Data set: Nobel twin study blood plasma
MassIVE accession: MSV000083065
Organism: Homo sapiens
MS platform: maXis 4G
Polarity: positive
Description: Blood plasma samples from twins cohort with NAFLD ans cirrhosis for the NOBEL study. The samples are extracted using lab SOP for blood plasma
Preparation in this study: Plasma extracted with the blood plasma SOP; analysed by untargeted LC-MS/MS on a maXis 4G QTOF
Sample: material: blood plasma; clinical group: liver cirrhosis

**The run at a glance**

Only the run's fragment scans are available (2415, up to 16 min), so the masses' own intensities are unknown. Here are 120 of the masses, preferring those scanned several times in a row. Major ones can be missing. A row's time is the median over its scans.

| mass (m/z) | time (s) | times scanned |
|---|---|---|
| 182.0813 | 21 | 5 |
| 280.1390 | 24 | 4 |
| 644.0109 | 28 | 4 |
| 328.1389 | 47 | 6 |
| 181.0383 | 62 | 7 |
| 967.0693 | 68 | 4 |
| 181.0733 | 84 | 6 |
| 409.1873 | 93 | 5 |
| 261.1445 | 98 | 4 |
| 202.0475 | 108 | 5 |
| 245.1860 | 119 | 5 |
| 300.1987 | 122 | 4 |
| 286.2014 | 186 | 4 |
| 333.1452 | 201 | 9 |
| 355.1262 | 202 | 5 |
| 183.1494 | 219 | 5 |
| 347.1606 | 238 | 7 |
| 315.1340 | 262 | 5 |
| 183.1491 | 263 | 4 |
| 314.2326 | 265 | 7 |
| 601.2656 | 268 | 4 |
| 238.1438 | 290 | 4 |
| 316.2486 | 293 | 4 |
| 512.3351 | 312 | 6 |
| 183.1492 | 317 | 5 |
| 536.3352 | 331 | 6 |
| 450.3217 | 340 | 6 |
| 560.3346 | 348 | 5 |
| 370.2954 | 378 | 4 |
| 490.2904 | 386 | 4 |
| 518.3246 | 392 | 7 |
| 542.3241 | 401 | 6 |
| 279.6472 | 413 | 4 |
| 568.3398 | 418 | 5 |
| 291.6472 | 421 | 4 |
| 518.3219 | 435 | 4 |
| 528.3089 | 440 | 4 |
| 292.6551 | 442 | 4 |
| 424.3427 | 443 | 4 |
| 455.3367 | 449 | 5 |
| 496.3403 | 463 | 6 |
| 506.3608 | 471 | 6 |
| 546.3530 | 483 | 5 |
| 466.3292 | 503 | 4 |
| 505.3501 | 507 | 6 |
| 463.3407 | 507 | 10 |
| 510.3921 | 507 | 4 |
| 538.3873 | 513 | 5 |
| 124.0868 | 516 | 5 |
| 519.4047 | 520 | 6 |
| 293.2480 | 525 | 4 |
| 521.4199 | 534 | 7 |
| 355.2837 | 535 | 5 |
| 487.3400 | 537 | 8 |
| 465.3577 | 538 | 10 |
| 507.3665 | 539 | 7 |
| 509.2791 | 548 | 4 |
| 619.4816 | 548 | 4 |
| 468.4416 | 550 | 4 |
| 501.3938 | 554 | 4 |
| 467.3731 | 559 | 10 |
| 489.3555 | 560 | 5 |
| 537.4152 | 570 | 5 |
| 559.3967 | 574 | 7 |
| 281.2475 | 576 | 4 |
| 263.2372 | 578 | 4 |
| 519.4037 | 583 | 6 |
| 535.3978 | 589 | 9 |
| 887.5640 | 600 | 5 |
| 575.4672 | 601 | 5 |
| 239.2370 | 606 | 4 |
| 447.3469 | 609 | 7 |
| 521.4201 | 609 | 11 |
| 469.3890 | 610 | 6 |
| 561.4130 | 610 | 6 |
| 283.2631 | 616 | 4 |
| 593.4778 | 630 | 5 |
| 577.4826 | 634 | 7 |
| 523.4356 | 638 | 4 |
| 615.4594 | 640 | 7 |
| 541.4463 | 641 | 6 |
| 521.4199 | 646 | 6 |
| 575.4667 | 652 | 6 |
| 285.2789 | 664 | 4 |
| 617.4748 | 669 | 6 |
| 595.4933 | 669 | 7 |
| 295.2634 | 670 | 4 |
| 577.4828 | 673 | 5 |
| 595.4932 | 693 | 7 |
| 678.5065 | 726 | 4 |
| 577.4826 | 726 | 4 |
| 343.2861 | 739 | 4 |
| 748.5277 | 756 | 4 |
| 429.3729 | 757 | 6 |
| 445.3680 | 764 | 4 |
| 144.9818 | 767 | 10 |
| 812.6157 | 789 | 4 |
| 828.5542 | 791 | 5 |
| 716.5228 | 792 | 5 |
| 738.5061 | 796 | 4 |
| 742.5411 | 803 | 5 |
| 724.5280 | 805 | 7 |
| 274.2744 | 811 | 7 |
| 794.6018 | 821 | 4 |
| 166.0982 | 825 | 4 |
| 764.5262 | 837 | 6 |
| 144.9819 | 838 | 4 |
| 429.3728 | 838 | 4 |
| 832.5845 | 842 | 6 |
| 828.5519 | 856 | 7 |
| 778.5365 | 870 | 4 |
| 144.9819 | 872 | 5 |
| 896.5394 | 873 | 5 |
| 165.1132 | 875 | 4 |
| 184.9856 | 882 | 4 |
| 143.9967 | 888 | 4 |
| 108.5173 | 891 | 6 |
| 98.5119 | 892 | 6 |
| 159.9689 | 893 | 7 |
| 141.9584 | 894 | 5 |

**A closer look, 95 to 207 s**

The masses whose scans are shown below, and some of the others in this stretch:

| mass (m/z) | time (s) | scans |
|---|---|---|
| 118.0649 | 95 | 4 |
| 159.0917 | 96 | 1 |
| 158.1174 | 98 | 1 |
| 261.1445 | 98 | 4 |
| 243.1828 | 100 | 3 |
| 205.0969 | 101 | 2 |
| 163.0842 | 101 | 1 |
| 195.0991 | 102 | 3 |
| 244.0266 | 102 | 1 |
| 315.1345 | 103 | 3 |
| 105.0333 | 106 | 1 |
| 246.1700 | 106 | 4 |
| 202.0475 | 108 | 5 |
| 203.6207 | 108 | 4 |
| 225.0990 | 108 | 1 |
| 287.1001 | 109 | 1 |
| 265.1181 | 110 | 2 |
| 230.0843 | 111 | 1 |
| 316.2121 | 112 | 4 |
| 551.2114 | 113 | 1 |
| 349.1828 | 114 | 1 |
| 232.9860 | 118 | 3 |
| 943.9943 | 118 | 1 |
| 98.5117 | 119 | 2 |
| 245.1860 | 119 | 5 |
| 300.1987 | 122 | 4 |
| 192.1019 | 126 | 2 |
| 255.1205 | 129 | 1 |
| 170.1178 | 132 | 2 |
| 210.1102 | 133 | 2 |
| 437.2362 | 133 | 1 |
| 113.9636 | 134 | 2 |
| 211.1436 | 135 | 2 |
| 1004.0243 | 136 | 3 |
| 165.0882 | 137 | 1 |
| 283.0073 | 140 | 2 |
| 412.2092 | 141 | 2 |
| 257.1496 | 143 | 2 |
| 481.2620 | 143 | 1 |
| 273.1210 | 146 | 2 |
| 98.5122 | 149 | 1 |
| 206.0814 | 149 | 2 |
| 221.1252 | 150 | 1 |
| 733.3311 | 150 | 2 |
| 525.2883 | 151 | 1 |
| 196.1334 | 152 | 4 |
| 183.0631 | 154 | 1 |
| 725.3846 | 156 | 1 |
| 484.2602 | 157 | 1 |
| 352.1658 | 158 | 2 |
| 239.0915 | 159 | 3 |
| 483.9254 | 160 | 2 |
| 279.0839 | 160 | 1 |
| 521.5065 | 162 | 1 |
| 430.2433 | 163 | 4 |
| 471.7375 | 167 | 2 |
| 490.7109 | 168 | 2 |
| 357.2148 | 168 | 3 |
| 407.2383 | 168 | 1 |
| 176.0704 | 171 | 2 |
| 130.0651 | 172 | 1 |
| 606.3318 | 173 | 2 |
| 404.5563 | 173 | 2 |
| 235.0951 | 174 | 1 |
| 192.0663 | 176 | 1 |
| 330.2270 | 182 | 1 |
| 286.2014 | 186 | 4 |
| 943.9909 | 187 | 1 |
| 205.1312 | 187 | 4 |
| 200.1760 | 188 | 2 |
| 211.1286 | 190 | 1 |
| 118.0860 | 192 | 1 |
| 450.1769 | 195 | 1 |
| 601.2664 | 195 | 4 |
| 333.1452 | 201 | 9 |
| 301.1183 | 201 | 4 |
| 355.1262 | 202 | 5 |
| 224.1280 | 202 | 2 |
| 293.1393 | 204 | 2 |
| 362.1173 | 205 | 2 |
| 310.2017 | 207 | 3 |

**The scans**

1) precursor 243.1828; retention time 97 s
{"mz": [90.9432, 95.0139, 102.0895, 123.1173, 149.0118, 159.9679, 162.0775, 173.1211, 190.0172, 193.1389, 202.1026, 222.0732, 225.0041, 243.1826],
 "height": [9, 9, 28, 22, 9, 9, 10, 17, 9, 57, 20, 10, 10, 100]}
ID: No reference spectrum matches. Formula: undetermined. By mass alone: 123.1173 C9H15+.

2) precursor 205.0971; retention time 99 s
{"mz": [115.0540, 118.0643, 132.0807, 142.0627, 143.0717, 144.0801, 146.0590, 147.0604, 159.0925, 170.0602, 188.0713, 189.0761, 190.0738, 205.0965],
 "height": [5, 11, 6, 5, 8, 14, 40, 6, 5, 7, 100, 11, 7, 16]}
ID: Composition C11H13N2O2+; not identified further. (p = 0.96). Class: Indoles and derivatives. A better scan would help confirm this.
Annotated peaks: 115.0540 = C9H7+ loss of C2H6N2O2 | 118.0643 = C8H8N+ loss of C3H5NO2 | 132.0807 = C9H10N+ loss of C2H3NO2 | 144.0801 = C10H10N+ loss of CH3NO2 | 146.0590 = C9H8NO+ loss of C2H5NO | 159.0925 = C10H11N2+ loss of CH2O2 | 170.0602 = C11H8NO+ loss of H2O + NH3 | 188.0713 = C11H10NO2+ loss of NH3 | 205.0965 = precursor

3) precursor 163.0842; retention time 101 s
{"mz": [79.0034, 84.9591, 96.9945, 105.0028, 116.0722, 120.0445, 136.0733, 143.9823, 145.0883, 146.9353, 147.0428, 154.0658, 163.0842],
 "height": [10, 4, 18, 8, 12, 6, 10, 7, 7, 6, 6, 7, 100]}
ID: Best ion formula, uncertain: C7H12N2NaO+. This ion alone may not settle the call.

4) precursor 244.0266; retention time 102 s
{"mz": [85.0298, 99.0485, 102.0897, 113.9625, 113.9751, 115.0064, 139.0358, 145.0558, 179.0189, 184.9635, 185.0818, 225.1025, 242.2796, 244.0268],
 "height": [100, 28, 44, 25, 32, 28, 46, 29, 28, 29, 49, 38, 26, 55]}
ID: Best ion formula, uncertain: C9H10NO5S+. A better scan would help confirm this.

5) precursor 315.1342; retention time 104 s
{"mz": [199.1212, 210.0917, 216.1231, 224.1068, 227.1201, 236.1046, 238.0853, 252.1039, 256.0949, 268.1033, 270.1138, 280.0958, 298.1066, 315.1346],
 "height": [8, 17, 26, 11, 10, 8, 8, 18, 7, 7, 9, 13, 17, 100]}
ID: Best ion formula, uncertain: C17H19N2O4+.

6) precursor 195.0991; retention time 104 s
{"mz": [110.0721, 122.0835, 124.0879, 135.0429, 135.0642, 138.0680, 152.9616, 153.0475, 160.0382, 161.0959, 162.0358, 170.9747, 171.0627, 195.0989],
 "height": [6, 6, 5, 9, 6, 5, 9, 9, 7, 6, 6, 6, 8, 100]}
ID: Best ion formula, uncertain: C9H16NaO3+. A better scan would help confirm this.

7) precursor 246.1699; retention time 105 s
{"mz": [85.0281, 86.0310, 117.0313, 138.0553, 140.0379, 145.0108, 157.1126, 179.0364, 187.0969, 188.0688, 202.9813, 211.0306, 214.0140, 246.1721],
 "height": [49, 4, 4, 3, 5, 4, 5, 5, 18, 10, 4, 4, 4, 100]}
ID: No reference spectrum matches. Formula: undetermined. Mass differences fit C3H9N to 187.0969. By mass alone: 85.0281 C4H5O2+.

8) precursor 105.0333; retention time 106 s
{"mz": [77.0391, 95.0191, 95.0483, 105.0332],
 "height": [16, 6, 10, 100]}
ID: Composition C7H5O+; not identified further. May be an in-source fragment. (p = 0.96).
Annotated peaks: 77.0391 = C6H5+ loss of CO | 105.0332 = precursor

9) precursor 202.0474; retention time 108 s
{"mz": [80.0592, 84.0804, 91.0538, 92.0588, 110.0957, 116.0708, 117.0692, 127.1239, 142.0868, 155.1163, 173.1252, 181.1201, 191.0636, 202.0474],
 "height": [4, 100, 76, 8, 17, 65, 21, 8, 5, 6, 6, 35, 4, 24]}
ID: Composition C9H9NNaO3+; not identified further. This ion alone may not settle the call. Much of the strong signal is not assigned to this ion.

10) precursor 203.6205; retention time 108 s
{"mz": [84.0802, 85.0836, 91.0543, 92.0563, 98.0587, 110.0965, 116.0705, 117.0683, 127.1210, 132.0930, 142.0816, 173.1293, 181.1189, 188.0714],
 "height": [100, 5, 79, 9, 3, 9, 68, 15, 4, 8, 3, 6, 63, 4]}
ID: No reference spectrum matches. Formula: undetermined.

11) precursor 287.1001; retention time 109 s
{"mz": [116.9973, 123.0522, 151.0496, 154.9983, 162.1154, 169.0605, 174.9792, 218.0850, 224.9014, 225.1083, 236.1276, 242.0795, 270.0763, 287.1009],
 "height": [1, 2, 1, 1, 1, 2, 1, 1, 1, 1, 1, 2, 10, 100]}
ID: Composition C13H16N2NaO4+; not identified further.

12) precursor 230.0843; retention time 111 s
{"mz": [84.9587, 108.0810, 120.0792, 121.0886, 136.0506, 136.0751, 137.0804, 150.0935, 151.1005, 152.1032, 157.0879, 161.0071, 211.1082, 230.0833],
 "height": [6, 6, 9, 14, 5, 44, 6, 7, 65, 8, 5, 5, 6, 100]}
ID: Composition C10H16NO3S+; not identified further. A better scan would help confirm this.

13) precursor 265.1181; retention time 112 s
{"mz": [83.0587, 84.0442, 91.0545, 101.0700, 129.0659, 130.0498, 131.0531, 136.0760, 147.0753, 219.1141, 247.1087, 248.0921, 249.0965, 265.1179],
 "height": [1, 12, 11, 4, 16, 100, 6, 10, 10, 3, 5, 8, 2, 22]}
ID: [M+H]+ of Phenylacetylglutamine (C13H16N2O4); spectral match. N=C(O)CCC(N=C(O)Cc1ccccc1)C(=O)O. (Carboxylic acids and derivatives).
Annotated peaks: 84.0442 = C4H6NO+ | 91.0545 = C7H7+ benzyl/tropylium | 101.0700 = C4H9N2O+ | 129.0659 = C5H9N2O2+ | 130.0498 = C5H8NO3+ (piece *C(CCC(=N)O)C(=O)O) | 136.0760 = C8H10NO+ (piece *N=C(O)Cc1ccccc1) | 147.0753 = C5H11N2O3+ | 248.0921 = C13H14NO4+ loss of NH3 | 265.1179 = precursor

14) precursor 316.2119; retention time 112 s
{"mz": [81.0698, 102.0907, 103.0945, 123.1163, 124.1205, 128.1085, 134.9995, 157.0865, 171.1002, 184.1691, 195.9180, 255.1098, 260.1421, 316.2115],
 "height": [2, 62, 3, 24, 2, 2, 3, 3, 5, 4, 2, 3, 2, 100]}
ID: C16H30NO5+; most likely C16H29NO5 as [M+H]+. No structure assigned. A better scan would help confirm this. (p = 0.75).
Structure candidates for C16H29NO5 [M+H]+, most likely first: COC(=O)CCC(=O)OCCN1C(C)(C)CC(O)CC1(C)C, p=28% | something else, p=72%
Annotated peaks: 102.0907 = C5H12NO+ | 123.1163 = C9H15+ | 157.0865 = C8H13O3+ | 184.1691 = C11H22NO+ | 316.2115 = precursor

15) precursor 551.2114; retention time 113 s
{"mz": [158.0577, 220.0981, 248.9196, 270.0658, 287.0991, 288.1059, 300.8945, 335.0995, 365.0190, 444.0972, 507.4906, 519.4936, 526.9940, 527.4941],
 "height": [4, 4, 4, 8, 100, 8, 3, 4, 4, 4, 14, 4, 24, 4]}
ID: Appears at about the same time as scan 13, and the two masses fit one molecule, C13H16N2O4, as [M+H]+ there and [2M+Na]+ here. That would make the ion C26H32N4NaO8+.
Annotated peaks: 158.0577 = C8H9NNaO+ | 288.1059 = C10H19NNaO7+

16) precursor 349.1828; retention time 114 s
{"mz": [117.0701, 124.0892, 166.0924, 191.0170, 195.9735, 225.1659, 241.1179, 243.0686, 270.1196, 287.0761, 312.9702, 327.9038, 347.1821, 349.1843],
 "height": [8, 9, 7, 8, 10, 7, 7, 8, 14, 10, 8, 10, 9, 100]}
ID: Best ion formula, uncertain: C14H30NaO8+. This ion alone may not settle the call.

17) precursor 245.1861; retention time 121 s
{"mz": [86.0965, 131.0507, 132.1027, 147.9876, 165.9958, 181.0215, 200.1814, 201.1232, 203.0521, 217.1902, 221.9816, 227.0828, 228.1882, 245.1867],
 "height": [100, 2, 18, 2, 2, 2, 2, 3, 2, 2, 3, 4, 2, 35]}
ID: [M+H]+ of C12H24N2O3; a weak lead is Leucylleucine, CC(C)CC(N)C(=O)NC(CC(C)C)C(=O)O or something close to it. (p = 0.52). Class: Carboxylic acids and derivatives. A better scan would help confirm this.
Structure candidates for C12H24N2O3 [M+H]+, most likely first: Leucylleucine, CC(C)CC(N)C(=O)NC(CC(C)C)C(=O)O, p=23% | H-Leu-Ile-OH, CCC(C)C(NC(=O)C(N)CC(C)C)C(=O)O, p=4% | H-Ile-Leu-OH, CCC(C)C(N)C(=O)NC(CC(C)C)C(=O)O, p=3% | something else, p=70%
Annotated peaks: 86.0965 = C5H12N+ | 132.1027 = C6H14NO2+ | 245.1867 = precursor

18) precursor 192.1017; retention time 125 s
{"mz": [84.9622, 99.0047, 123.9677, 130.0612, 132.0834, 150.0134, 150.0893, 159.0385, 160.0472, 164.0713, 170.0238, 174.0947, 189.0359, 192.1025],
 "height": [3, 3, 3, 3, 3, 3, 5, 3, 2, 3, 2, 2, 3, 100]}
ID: Best ion formula, uncertain: C11H14NO2+.

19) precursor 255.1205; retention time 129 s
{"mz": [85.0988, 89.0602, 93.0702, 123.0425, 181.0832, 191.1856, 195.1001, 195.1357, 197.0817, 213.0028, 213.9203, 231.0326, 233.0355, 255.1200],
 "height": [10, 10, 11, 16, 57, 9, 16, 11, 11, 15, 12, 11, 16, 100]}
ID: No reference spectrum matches. Formula: undetermined. Mass differences fit C2H4O2 to 195.1001. By mass alone: 93.0702 C7H9+, 89.0602 C4H9O2+.

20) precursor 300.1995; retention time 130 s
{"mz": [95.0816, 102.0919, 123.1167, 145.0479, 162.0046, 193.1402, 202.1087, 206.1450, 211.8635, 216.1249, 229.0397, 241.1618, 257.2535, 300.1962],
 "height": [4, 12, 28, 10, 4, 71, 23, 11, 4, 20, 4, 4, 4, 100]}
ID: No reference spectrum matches. Formula: undetermined. By mass alone: 123.1167 C9H15+, 102.0919 C5H12NO+.

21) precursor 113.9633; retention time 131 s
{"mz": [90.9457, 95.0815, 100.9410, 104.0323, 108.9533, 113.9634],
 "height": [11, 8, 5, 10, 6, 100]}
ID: Reads as iron adduct ion (FeC2H4NO+). A better scan would help confirm this. (p = 0.94)

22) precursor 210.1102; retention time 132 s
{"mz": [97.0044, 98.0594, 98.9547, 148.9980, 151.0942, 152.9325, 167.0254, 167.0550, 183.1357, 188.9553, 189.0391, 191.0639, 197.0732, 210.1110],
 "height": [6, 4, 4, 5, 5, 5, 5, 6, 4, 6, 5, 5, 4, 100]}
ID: Best ion formula, uncertain: C9H17NNaO3+. A better scan would help confirm this.

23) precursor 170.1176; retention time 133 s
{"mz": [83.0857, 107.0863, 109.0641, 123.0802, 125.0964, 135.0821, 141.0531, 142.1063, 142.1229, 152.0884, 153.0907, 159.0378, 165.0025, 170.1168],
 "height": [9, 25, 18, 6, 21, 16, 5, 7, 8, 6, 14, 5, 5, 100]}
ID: Composition C9H16NO2+; not identified further.

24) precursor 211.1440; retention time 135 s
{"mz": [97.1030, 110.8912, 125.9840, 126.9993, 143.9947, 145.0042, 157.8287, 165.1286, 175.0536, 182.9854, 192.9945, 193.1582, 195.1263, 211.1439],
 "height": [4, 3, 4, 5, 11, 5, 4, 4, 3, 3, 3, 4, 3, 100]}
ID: Best ion formula, uncertain: C11H19N2O2+.

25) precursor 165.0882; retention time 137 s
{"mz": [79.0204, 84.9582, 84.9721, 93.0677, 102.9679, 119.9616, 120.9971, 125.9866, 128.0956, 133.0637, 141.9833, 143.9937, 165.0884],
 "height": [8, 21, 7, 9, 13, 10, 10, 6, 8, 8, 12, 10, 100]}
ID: Best ion formula, uncertain: C8H14NaO2+. This ion alone may not settle the call.

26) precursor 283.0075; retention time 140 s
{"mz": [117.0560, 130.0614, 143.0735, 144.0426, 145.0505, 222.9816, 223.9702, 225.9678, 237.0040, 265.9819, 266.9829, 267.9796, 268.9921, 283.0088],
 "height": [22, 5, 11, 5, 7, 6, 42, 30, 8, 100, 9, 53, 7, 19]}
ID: C11H12BrN2O2+; most likely C11H11BrN2O2 as [M+H]+. No structure assigned. (p = 0.90). Class: Indoles and derivatives. A better scan would help confirm this.
Structure candidates for C11H11BrN2O2 [M+H]+, most likely first: 5-Bromo-tryptophan, NC(Cc1c[nH]c2ccc(Br)cc12)C(=O)O, p=17% | 2-amino-3-(6-bromo-1H-indol-3-yl)propanoic acid, NC(Cc1c[nH]c2cc(Br)ccc12)C(=O)O, p=17% | something else, p=66%
Annotated peaks: 143.0735 = C10H9N+• | 223.9702 = C9H7BrNO+ loss of C2H5NO | 265.9819 = C11H9BrNO2+ loss of NH3 | 268.9921 = C10H10BrN2O2+ loss of CH2 | 283.0088 = precursor

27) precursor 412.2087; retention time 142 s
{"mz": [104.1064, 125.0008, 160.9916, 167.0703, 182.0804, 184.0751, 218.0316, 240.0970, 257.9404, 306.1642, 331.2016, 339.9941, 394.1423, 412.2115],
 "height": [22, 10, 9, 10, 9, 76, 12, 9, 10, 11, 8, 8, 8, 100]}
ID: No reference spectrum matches. Formula: undetermined. By mass alone: 167.0703 C9H11O3+, 104.1064 C5H14NO+.

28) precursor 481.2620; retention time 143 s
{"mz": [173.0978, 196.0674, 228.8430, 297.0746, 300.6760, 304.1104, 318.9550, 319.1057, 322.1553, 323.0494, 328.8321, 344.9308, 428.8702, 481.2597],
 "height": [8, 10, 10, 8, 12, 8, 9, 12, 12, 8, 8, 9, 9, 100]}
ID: Composition C20H42NaO11+; not identified further. This ion alone may not settle the call.

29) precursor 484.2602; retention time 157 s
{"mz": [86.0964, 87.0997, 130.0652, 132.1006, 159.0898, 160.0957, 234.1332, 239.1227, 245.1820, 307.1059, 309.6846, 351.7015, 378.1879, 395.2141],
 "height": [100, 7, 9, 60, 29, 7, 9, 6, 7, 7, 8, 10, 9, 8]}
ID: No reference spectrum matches. Formula: undetermined. By mass alone: 130.0652 C9H8N+, 86.0964 C5H12N+.

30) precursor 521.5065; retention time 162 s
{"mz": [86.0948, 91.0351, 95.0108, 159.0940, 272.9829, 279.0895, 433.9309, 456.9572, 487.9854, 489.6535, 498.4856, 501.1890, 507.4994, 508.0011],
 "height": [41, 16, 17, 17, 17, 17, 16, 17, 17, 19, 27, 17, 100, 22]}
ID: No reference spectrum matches. Formula: undetermined.

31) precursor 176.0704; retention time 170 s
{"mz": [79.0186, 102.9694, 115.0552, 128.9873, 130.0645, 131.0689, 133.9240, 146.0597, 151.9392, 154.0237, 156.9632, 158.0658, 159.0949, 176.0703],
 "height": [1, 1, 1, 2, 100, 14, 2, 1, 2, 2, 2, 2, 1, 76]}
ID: C10H10NO2+; most likely C10H9NO2 as [M+H]+. No structure assigned. (p = 0.98). Class: Indoles and derivatives.
Structure candidates for C10H9NO2 [M+H]+, most likely first: Indole-3-acetic acid, O=C(O)Cc1c[nH]c2ccccc12, p=38% | something else, p=62%
Annotated peaks: 130.0645 = C9H8N+ loss of CH2O2 | 176.0703 = precursor

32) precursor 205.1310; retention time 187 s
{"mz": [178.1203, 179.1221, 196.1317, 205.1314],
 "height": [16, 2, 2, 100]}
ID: Composition C10H18N2NaO+; not identified further. (p = 0.94).
Annotated peaks: 178.1203 = C9H17NNaO+ loss of HCN | 205.1314 = precursor

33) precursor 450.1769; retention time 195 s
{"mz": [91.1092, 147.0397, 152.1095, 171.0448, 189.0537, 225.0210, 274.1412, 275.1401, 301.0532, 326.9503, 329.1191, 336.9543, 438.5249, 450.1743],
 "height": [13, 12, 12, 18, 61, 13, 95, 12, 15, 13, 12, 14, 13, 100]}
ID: Best ion formula, uncertain: C22H28NO9+. A better scan would help confirm this. (p = 0.84).
Structure candidates for C22H27NO9 [M+H]+, most likely first: O=C(O)C1OC(Oc2cc(C=CC=CC(=O)N3CCCCC3)ccc2O)C(O)C(O)C1O, p=10% | CN1CCC23C=CC(O)CC2Oc2c(OC4OC(C(=O)O)C(O)C(O)C4O)ccc(c23)C1, p=5% | O=C(O)C1OC(Oc2ccc3c4c2OC2C(O)CCC5C(C3)NCCC452)C(O)C(O)C1O, p=4% | something else, p=81%
Annotated peaks: 171.0448 = C11H7O2+ | 189.0537 = C11H9O3+ | 450.1743 = precursor

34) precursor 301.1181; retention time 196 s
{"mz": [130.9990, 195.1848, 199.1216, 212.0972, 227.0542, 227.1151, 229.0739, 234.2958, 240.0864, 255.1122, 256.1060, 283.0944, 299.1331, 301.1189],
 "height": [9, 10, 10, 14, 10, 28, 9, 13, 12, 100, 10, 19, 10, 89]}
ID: Composition C16H17N2O4+; not identified further. (p = 0.95).
Annotated peaks: 255.1122 = C15H15N2O2+ loss of CH2O2 | 301.1189 = precursor

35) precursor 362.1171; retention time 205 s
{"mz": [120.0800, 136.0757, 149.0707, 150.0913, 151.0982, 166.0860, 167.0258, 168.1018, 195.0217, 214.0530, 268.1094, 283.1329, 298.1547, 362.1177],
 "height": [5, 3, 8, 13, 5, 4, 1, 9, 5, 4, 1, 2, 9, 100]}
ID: C17H19N3O4S, [M+H]+: Omeprazole sulfone or an isomer (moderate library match). COc1ccc2[nH]c(S(=O)(=O)Cc3ncc(C)c(OC)c3C)nc2c1. Belongs to Benzimidazoles.
Annotated peaks: 120.0800 = C8H10N+ | 136.0757 = C8H10NO+ | 149.0707 = C8H9N2O+ | 150.0913 = C9H12NO+ | 151.0982 = C9H13NO+• | 166.0860 = C9H12NO2+ | 168.1018 = C9H14NO2+ | 195.0217 = C8H7N2O2S+ | 214.0530 = C9H12NO3S+ | 298.1547 = C17H20N3O2+ loss of O2S | 362.1177 = precursor

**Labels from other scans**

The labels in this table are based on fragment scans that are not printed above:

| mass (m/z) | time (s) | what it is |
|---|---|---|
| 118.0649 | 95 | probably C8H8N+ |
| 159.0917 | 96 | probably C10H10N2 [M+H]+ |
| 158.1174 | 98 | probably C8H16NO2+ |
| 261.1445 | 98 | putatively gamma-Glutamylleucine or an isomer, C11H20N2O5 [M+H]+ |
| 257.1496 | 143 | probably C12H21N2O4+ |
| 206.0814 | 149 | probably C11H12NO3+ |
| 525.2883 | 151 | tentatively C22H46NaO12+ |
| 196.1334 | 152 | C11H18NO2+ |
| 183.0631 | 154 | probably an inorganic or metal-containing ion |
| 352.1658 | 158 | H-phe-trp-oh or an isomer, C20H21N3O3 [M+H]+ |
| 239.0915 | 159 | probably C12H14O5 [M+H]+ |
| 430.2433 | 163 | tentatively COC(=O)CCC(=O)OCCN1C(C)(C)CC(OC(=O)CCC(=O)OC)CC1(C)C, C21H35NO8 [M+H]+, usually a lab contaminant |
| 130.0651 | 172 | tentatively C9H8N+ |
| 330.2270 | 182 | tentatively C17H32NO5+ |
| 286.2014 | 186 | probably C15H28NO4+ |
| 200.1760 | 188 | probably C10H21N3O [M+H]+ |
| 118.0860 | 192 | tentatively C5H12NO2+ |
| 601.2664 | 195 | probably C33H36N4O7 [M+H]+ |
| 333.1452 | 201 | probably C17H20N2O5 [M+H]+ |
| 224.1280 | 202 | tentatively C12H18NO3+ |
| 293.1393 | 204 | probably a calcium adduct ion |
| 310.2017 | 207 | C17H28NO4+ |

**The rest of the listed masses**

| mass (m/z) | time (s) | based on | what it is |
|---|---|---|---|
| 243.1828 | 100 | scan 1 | unassigned |
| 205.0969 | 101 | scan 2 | probably C11H13N2O2+ |
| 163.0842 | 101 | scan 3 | tentatively C7H12N2NaO+ |
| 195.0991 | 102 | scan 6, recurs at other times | tentatively C9H16NaO3+ (perhaps background, or a peak's tail) |
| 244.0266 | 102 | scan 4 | tentatively C9H10NO5S+ |
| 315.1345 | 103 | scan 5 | tentatively C17H19N2O4+ |
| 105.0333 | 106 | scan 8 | probably C7H5O+ |
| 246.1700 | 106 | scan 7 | unassigned |
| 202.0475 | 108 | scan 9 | probably C9H9NNaO3+ (the spectrum may be mixed) |
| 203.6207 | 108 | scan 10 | unassigned |
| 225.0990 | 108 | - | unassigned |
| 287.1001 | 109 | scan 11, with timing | probably [M+Na]+ of the molecule that gives 265.1181 (putatively Phenylacetylglutamine) |
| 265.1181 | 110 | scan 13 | putatively Phenylacetylglutamine, C13H16N2O4 [M+H]+ |
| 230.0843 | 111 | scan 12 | probably C10H16NO3S+ |
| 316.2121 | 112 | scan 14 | probably C16H29NO5 [M+H]+ |
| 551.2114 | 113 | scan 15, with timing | probably [2M+Na]+ of the molecule that gives 265.1181 (putatively Phenylacetylglutamine) |
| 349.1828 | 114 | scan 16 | tentatively C14H30NaO8+ |
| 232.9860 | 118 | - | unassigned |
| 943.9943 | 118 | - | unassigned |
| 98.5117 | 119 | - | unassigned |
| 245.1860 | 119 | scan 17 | tentatively Leucylleucine or an isomer, C12H24N2O3 [M+H]+ |
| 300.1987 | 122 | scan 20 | unassigned |
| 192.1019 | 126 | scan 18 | tentatively C11H14NO2+ |
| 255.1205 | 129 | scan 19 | unassigned |
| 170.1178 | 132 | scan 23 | probably C9H16NO2+ |
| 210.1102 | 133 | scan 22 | tentatively C9H17NNaO3+ |
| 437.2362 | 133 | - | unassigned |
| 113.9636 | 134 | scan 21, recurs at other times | probably an iron adduct ion (perhaps background, or a peak's tail) |
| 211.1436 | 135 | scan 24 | tentatively C11H19N2O2+ |
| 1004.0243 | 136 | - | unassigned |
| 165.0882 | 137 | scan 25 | tentatively C8H14NaO2+ |
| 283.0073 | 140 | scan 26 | probably C11H11BrN2O2 [M+H]+ |
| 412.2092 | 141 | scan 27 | unassigned |
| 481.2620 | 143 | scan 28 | probably C20H42NaO11+ |
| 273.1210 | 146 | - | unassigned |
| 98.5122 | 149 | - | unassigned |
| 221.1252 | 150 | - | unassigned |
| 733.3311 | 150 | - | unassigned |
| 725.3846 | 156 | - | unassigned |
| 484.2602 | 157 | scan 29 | unassigned |
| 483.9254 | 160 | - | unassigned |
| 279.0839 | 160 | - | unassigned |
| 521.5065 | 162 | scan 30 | unassigned |
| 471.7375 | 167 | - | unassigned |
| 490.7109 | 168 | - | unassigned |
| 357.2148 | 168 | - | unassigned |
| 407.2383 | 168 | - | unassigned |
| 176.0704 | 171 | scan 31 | probably C10H9NO2 [M+H]+ |
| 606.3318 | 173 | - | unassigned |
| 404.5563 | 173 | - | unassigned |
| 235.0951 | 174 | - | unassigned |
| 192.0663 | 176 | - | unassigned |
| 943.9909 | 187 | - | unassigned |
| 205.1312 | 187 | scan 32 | C10H18N2NaO+ |
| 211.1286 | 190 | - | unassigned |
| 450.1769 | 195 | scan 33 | tentatively C22H28NO9+ |
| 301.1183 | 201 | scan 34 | C16H17N2O4+ |
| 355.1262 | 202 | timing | probably [M+Na]+ of the molecule that gives 333.1452 (C17H20N2O5) |
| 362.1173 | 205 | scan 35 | tentatively Omeprazole sulfone or an isomer, C17H19N3O4S [M+H]+ |

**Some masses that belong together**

- At 110 s, 3 masses probably come from one molecule, putatively Phenylacetylglutamine (C13H16N2O4): 265.1181 [M+H]+, 287.1001 [M+Na]+ and 551.2114 [2M+Na]+.
- At 201 s, 2 masses probably come from one molecule, C17H20N2O5: 333.1452 [M+H]+ and 355.1262 [M+Na]+.